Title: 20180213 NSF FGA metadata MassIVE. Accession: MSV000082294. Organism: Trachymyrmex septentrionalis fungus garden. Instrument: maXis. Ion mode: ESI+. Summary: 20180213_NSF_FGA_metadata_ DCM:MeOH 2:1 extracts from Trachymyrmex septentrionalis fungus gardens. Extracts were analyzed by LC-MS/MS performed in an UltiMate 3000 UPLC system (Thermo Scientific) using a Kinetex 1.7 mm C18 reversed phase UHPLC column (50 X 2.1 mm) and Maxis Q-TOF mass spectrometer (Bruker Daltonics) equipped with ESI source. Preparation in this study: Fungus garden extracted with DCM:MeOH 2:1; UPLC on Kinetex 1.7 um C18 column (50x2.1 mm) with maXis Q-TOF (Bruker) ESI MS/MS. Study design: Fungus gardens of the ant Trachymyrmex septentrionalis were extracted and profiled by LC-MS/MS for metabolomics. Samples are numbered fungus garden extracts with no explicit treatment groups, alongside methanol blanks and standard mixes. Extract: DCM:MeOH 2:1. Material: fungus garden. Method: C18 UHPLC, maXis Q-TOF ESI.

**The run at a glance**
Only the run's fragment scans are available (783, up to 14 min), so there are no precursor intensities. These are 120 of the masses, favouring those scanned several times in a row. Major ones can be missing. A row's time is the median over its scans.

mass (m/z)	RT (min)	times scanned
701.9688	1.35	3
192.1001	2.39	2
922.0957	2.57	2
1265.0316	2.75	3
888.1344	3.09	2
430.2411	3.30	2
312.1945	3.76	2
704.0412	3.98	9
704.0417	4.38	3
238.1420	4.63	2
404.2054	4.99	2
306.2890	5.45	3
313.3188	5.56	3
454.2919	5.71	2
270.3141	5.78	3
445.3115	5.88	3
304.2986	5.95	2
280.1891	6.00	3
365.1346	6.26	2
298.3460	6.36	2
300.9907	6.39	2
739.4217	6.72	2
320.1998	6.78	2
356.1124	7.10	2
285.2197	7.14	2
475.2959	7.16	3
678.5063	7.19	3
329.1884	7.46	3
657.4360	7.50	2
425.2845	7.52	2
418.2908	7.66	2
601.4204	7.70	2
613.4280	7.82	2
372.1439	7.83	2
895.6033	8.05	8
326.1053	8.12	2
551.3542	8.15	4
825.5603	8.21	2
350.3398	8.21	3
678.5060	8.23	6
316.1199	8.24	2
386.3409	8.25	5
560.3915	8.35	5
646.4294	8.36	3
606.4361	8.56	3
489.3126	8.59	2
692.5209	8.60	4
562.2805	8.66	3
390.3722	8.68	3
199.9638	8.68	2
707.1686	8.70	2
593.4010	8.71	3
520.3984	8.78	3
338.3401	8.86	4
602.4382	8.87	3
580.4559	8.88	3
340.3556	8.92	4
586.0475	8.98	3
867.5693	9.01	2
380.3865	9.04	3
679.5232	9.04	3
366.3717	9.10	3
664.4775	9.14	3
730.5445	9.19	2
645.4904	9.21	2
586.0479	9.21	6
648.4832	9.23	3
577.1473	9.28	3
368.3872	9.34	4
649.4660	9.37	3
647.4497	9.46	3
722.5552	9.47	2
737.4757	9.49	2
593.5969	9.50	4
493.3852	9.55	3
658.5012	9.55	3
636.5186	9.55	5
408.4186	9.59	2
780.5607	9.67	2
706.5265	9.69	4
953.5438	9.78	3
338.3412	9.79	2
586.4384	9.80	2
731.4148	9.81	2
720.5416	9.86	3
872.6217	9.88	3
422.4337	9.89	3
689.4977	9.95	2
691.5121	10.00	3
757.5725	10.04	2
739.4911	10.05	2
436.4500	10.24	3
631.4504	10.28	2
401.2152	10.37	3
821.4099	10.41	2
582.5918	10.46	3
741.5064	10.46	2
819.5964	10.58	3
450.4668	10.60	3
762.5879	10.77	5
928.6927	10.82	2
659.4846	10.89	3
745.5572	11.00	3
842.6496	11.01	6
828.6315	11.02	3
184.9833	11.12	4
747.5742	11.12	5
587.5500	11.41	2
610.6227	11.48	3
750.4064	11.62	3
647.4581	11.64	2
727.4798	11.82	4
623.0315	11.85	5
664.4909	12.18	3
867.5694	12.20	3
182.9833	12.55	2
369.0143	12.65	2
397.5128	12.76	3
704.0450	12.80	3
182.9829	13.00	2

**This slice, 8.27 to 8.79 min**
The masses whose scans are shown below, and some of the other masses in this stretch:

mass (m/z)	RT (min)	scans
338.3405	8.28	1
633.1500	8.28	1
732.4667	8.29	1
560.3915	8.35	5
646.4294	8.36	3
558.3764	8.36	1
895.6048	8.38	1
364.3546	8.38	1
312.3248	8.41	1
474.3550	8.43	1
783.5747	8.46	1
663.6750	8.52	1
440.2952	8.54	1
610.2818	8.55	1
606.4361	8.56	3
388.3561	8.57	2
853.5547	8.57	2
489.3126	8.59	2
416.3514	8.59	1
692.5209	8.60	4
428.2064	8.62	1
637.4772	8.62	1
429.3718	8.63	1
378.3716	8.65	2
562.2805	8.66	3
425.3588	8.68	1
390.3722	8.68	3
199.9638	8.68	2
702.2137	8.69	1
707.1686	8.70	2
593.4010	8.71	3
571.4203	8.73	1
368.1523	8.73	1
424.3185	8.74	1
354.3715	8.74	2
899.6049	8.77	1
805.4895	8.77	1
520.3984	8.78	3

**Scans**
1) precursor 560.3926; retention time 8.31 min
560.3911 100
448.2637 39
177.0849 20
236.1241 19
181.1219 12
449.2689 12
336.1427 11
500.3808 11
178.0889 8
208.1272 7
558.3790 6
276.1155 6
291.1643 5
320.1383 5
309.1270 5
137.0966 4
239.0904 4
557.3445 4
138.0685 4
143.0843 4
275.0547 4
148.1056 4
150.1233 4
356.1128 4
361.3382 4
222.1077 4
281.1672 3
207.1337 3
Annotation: C31H55NNaO6+; most likely C31H55NO6 as [M+Na]+. No structure assigned. A better scan would help confirm this.
Assigned peaks:
  560.3911: C31H55NNaO6+ precursor
  448.2637: C23H39NNaO6+
  336.1427: C15H23NNaO6+
  236.1241: C11H19NNaO3+
  222.1077: C10H17NNaO3+
  207.1337: C11H20NaO2+
  181.1219: C11H17O2+
  143.0843: C11H11+
  137.0966: C9H13O+

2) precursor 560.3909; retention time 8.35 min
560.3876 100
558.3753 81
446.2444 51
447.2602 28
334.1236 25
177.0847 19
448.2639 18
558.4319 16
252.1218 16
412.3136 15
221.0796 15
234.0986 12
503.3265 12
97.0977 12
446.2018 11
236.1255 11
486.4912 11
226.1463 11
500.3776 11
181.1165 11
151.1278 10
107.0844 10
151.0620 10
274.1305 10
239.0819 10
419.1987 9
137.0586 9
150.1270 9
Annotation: Best ion formula, uncertain: C31H55NNaO6+. A better scan would help confirm this.

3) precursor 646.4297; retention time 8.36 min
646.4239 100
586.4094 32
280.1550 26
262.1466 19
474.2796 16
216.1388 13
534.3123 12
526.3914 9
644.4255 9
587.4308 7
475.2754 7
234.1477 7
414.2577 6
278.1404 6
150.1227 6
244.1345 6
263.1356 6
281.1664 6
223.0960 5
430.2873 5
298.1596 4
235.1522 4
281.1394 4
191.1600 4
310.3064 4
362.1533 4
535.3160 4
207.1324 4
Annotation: Best ion formula, uncertain: C35H61NNaO8+. A better scan would help confirm this.
Assigned peaks:
  646.4239: C35H61NNaO8+ precursor
  587.4308: C34H60NaO6+
  526.3914: C33H52NO4+
  474.2796: C25H41NNaO6+
  281.1394: C15H21O5+
  280.1550: C15H22NO4+
  278.1404: C15H20NO4+
  244.1345: C15H18NO2+
  235.1522: C11H23O5+
  223.0960: C12H15O4+
  216.1388: C14H18NO+

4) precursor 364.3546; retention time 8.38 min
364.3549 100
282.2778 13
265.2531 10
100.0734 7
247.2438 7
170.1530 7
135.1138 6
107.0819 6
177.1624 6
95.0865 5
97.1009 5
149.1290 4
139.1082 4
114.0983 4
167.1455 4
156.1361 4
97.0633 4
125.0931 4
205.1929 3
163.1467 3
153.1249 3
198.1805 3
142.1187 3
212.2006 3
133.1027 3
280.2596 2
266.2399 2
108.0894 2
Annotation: Best ion formula, uncertain: C24H46NO+. A better scan would help confirm this.

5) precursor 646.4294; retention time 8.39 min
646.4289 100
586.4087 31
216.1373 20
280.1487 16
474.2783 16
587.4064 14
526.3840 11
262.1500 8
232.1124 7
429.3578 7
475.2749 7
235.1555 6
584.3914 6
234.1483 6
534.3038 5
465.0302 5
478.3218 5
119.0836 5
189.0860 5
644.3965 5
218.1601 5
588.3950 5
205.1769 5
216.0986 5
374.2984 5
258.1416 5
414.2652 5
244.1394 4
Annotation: C35H61NNaO8+; most likely C35H61NO8 as [M+Na]+. No structure assigned. A better scan would help confirm this.
Assigned peaks:
  646.4289: C35H61NNaO8+ precursor
  534.3038: C27H45NNaO8+
  474.2783: C25H41NNaO6+
  429.3578: C25H49O5+
  234.1483: C14H20NO2+
  232.1124: C17H14N+
  216.1373: C14H18NO+
  216.0986: C11H15NNaO2+

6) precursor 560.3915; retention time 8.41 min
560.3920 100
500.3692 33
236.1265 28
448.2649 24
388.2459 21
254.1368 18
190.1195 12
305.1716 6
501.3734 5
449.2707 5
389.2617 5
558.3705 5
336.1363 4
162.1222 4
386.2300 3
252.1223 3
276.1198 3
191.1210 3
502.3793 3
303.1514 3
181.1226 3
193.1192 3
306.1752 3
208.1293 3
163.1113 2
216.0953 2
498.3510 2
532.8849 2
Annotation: C31H55NNaO6+; most likely C31H55NO6 as [M+Na]+. No structure assigned.
Assigned peaks:
  560.3920: C31H55NNaO6+ precursor
  500.3692: C29H51NNaO4+
  498.3510: C29H49NNaO4+
  448.2649: C23H39NNaO6+
  388.2459: C21H35NNaO4+
  386.2300: C21H33NNaO4+
  276.1198: C13H19NNaO4+
  252.1223: C13H18NO4+
  208.1293: C10H19NNaO2+
  193.1192: C10H18NaO2+
  190.1195: C10H17NNaO+
  181.1226: C11H17O2+
  163.1113: C11H15O+

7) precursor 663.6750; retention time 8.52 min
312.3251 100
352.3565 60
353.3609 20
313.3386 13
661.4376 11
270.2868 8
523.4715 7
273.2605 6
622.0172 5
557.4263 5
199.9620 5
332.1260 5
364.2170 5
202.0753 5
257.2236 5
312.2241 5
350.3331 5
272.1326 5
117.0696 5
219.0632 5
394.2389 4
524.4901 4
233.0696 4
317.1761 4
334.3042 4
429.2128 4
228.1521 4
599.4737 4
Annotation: Best ion formula, uncertain: C43H87N2O2+. A better scan would help confirm this.
Ranked candidates for C43H86N2O2 [M+H]+:
  N-[1-(icosanoylamino)propyl]icosanamide, CCCCCCCCCCCCCCCCCCCC(=O)NC(CC)NC(=O)CCCCCCCCCCCCCCCCCCC 0.27
  something else 0.73
Assigned peaks:
  352.3565: C23H46NO+
  312.3251: C20H42NO+
  117.0696: C9H9+

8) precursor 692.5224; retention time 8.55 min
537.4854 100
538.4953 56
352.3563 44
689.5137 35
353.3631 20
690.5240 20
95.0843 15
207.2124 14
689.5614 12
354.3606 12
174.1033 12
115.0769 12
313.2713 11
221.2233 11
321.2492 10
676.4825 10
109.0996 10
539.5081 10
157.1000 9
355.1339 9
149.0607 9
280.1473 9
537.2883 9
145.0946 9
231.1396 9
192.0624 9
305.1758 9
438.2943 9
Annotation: C37H75NO8P+; most likely C37H74NO8P as [M+H]+. No structure assigned. Class: Glycerophospholipids.
Ranked candidates for C37H74NO8P [M+H]+:
  CCCCCCCCCCCCCCCC(=O)OCC(COP(=O)(O)OCCNC)OC(=O)CCCCCCCCCCCCCC 0.06
  CCCCCCCCCCCCCCCC(=O)OC(COC(=O)CCCCCCCCCCCCCC)COP(=O)(O)OCCNC 0.04
  something else 0.90
Assigned peaks:
  537.4854: C34H65O4+
  438.2943: C21H45NO6P+
  352.3563: C23H46NO+
  313.2713: C19H37O3+
  305.1758: C18H25O4+
  157.1000: C12H13+
  149.0607: C9H9O2+
  109.0996: C8H13+
  95.0843: C7H11+

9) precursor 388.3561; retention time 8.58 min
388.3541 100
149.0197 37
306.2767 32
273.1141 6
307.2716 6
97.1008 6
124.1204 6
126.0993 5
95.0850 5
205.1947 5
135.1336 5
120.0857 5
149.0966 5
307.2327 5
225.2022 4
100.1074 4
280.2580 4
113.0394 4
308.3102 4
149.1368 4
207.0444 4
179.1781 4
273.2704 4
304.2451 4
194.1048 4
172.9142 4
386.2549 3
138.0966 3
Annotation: Ion formula C26H46NO+; adduct and structure open. A better scan would help confirm this.

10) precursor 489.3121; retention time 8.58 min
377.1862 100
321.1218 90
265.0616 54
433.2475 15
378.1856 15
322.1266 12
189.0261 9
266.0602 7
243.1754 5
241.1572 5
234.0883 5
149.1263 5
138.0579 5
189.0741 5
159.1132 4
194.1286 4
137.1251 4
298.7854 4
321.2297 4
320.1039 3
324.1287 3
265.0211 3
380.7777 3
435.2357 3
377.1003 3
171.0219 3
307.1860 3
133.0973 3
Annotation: C29H46O4P+; most likely C29H45O4P as [M+H]+. No structure assigned. Class: Organic phosphoric acids and derivatives.
Assigned peaks:
  433.2475: C25H38O4P+
  377.1862: C21H30O4P+
  321.1218: C17H22O4P+
  265.0616: C13H14O4P+
  243.1754: C17H23O+

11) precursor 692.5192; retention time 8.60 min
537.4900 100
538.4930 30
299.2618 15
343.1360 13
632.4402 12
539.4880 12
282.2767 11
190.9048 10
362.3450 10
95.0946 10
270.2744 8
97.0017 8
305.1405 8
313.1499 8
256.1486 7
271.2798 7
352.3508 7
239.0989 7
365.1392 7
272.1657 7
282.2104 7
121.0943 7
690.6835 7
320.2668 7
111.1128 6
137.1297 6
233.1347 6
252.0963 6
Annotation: C37H75NO8P+; most likely C37H71O8P as [M+NH4]+. No structure assigned. Class: Glycerophospholipids.
Assigned peaks:
  537.4900: C34H65O4+
  282.2767: C18H36NO+
  272.1657: C17H22NO2+

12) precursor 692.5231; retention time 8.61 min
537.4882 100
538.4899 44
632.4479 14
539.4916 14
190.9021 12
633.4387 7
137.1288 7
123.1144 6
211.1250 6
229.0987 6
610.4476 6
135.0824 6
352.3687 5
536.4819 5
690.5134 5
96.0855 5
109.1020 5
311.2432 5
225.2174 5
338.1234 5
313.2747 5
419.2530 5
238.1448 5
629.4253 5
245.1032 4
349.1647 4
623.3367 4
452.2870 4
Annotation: C37H75NO8P+; most likely C37H71O8P as [M+NH4]+. No structure assigned. Class: Glycerophospholipids.
Assigned peaks:
  610.4476: C31H65NO8P+
  537.4882: C34H65O4+
  536.4819: C30H67NO4P+
  419.2530: C21H40O6P+
  313.2747: C19H37O3+
  238.1448: C13H20NO3+
  109.1020: C8H13+

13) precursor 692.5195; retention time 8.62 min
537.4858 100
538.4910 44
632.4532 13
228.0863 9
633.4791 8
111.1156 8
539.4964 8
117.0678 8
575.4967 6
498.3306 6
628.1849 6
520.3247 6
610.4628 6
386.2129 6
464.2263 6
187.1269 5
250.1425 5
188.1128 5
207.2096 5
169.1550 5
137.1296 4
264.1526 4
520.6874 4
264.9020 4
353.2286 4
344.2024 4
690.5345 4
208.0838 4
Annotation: Tentatively the lipid PA 34:1 (C37H71O8P, [M+NH4]+).
Assigned peaks:
  633.4791: C35H70O7P+
  537.4858: C34H65O4+
  250.1425: C14H20NO3+
  228.0863: C10H14NO5+
  207.2096: C15H27+
  111.1156: C8H15+

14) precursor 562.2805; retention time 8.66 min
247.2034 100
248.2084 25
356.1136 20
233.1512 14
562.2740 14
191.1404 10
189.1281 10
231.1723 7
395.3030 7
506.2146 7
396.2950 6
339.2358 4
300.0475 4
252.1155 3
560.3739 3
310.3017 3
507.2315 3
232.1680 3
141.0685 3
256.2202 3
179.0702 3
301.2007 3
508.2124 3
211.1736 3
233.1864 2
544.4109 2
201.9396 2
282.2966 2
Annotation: Unassigned.

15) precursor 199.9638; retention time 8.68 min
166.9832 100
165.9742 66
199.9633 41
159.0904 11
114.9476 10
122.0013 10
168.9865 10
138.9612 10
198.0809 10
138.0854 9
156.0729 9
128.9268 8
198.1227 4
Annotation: Best ion formula, uncertain: C7H6NS3+. A better scan would help confirm this. Some main peaks are unassigned, so the spectrum may be mixed.

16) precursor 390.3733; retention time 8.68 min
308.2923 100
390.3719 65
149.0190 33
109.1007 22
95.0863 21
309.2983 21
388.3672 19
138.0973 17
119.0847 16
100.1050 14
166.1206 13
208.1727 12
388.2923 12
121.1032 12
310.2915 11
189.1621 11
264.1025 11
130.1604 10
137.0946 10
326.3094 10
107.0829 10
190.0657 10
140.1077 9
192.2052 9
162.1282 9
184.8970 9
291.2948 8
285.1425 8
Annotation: Best ion formula, uncertain: C26H48NO+.

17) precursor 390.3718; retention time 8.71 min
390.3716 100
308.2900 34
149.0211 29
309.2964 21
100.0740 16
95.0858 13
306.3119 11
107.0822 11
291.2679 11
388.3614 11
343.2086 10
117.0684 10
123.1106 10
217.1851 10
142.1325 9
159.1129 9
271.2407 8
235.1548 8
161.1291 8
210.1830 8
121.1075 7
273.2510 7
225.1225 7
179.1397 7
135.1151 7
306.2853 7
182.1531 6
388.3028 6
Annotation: Best ion formula, uncertain: C26H48NO+. A better scan would help confirm this. Some main peaks are unassigned, so the spectrum may be mixed.

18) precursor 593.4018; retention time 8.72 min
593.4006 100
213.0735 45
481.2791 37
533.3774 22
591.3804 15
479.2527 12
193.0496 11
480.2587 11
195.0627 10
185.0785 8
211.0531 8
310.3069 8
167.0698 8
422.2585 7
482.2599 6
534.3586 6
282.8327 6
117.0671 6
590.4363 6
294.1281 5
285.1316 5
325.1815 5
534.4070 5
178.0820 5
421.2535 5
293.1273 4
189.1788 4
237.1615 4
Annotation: C32H58NaO8+; most likely C32H58O8 as [M+Na]+. No structure assigned. A better scan would help confirm this.
Ranked candidates for C32H58O8 [M+Na]+:
  tris(2-ethylhexyl) 2-acetyloxypropane-1,2,3-tricarboxylate, CCCCC(CC)COC(=O)CC(CC(=O)OCC(CC)CCCC)(OC(C)=O)C(=O)OCC(CC)CCCC 0.24
  something else 0.76
Assigned peaks:
  593.4006: C32H58NaO8+ precursor
  533.3774: C30H54NaO6+
  481.2791: C24H42NaO8+
  421.2535: C22H38NaO6+
  325.1815: C21H25O3+
  195.0627: C8H12NaO4+
  193.0496: C10H9O4+
  185.0785: C7H14NaO4+
  167.0698: C9H11O3+

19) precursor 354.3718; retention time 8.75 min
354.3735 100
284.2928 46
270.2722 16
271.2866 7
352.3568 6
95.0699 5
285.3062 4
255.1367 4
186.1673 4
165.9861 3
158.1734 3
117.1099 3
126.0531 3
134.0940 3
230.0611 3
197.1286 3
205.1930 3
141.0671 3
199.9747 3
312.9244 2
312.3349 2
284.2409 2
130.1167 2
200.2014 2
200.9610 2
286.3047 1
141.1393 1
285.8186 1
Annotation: C23H48NO+; most likely C23H47NO as [M+H]+. No structure assigned.
Assigned peaks:
  354.3735: C23H48NO+ precursor
  284.2928: C18H38NO+
  200.2014: C12H26NO+

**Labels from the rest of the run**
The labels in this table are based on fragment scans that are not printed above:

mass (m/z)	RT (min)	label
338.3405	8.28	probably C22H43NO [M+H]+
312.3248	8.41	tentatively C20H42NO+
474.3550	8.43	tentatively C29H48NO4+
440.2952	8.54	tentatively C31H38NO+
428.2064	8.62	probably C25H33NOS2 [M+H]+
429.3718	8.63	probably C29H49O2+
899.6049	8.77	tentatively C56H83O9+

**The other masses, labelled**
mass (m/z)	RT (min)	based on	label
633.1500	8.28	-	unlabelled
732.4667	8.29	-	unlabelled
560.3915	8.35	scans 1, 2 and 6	probably C31H55NO6 [M+Na]+
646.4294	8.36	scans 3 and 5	probably C35H61NO8 [M+Na]+
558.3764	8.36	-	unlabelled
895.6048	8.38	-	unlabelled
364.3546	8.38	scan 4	tentatively C24H46NO+
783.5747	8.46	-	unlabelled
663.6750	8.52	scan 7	tentatively C43H87N2O2+
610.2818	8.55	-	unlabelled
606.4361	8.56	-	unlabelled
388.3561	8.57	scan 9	probably C26H46NO+
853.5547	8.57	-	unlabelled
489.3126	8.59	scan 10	probably C29H45O4P [M+H]+
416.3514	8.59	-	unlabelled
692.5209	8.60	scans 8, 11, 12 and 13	tentatively PA 34:1, C37H71O8P [M+NH4]+
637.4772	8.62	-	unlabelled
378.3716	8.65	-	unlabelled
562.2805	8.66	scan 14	unlabelled
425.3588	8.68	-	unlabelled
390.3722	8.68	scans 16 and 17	tentatively C26H48NO+
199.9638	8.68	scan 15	tentatively C7H6NS3+ (the spectrum may be mixed)
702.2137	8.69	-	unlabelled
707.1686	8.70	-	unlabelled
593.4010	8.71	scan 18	probably C32H58O8 [M+Na]+
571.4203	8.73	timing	probably [M+H]+ of the molecule that gives 593.4010 (C32H58O8)
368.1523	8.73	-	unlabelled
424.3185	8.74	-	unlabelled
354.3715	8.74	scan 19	probably C23H47NO [M+H]+
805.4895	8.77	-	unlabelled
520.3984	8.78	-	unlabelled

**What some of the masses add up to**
- At 8.71 min, 2 masses probably come from one molecule, C32H58O8: 593.4010 [M+Na]+ and 571.4203 [M+H]+.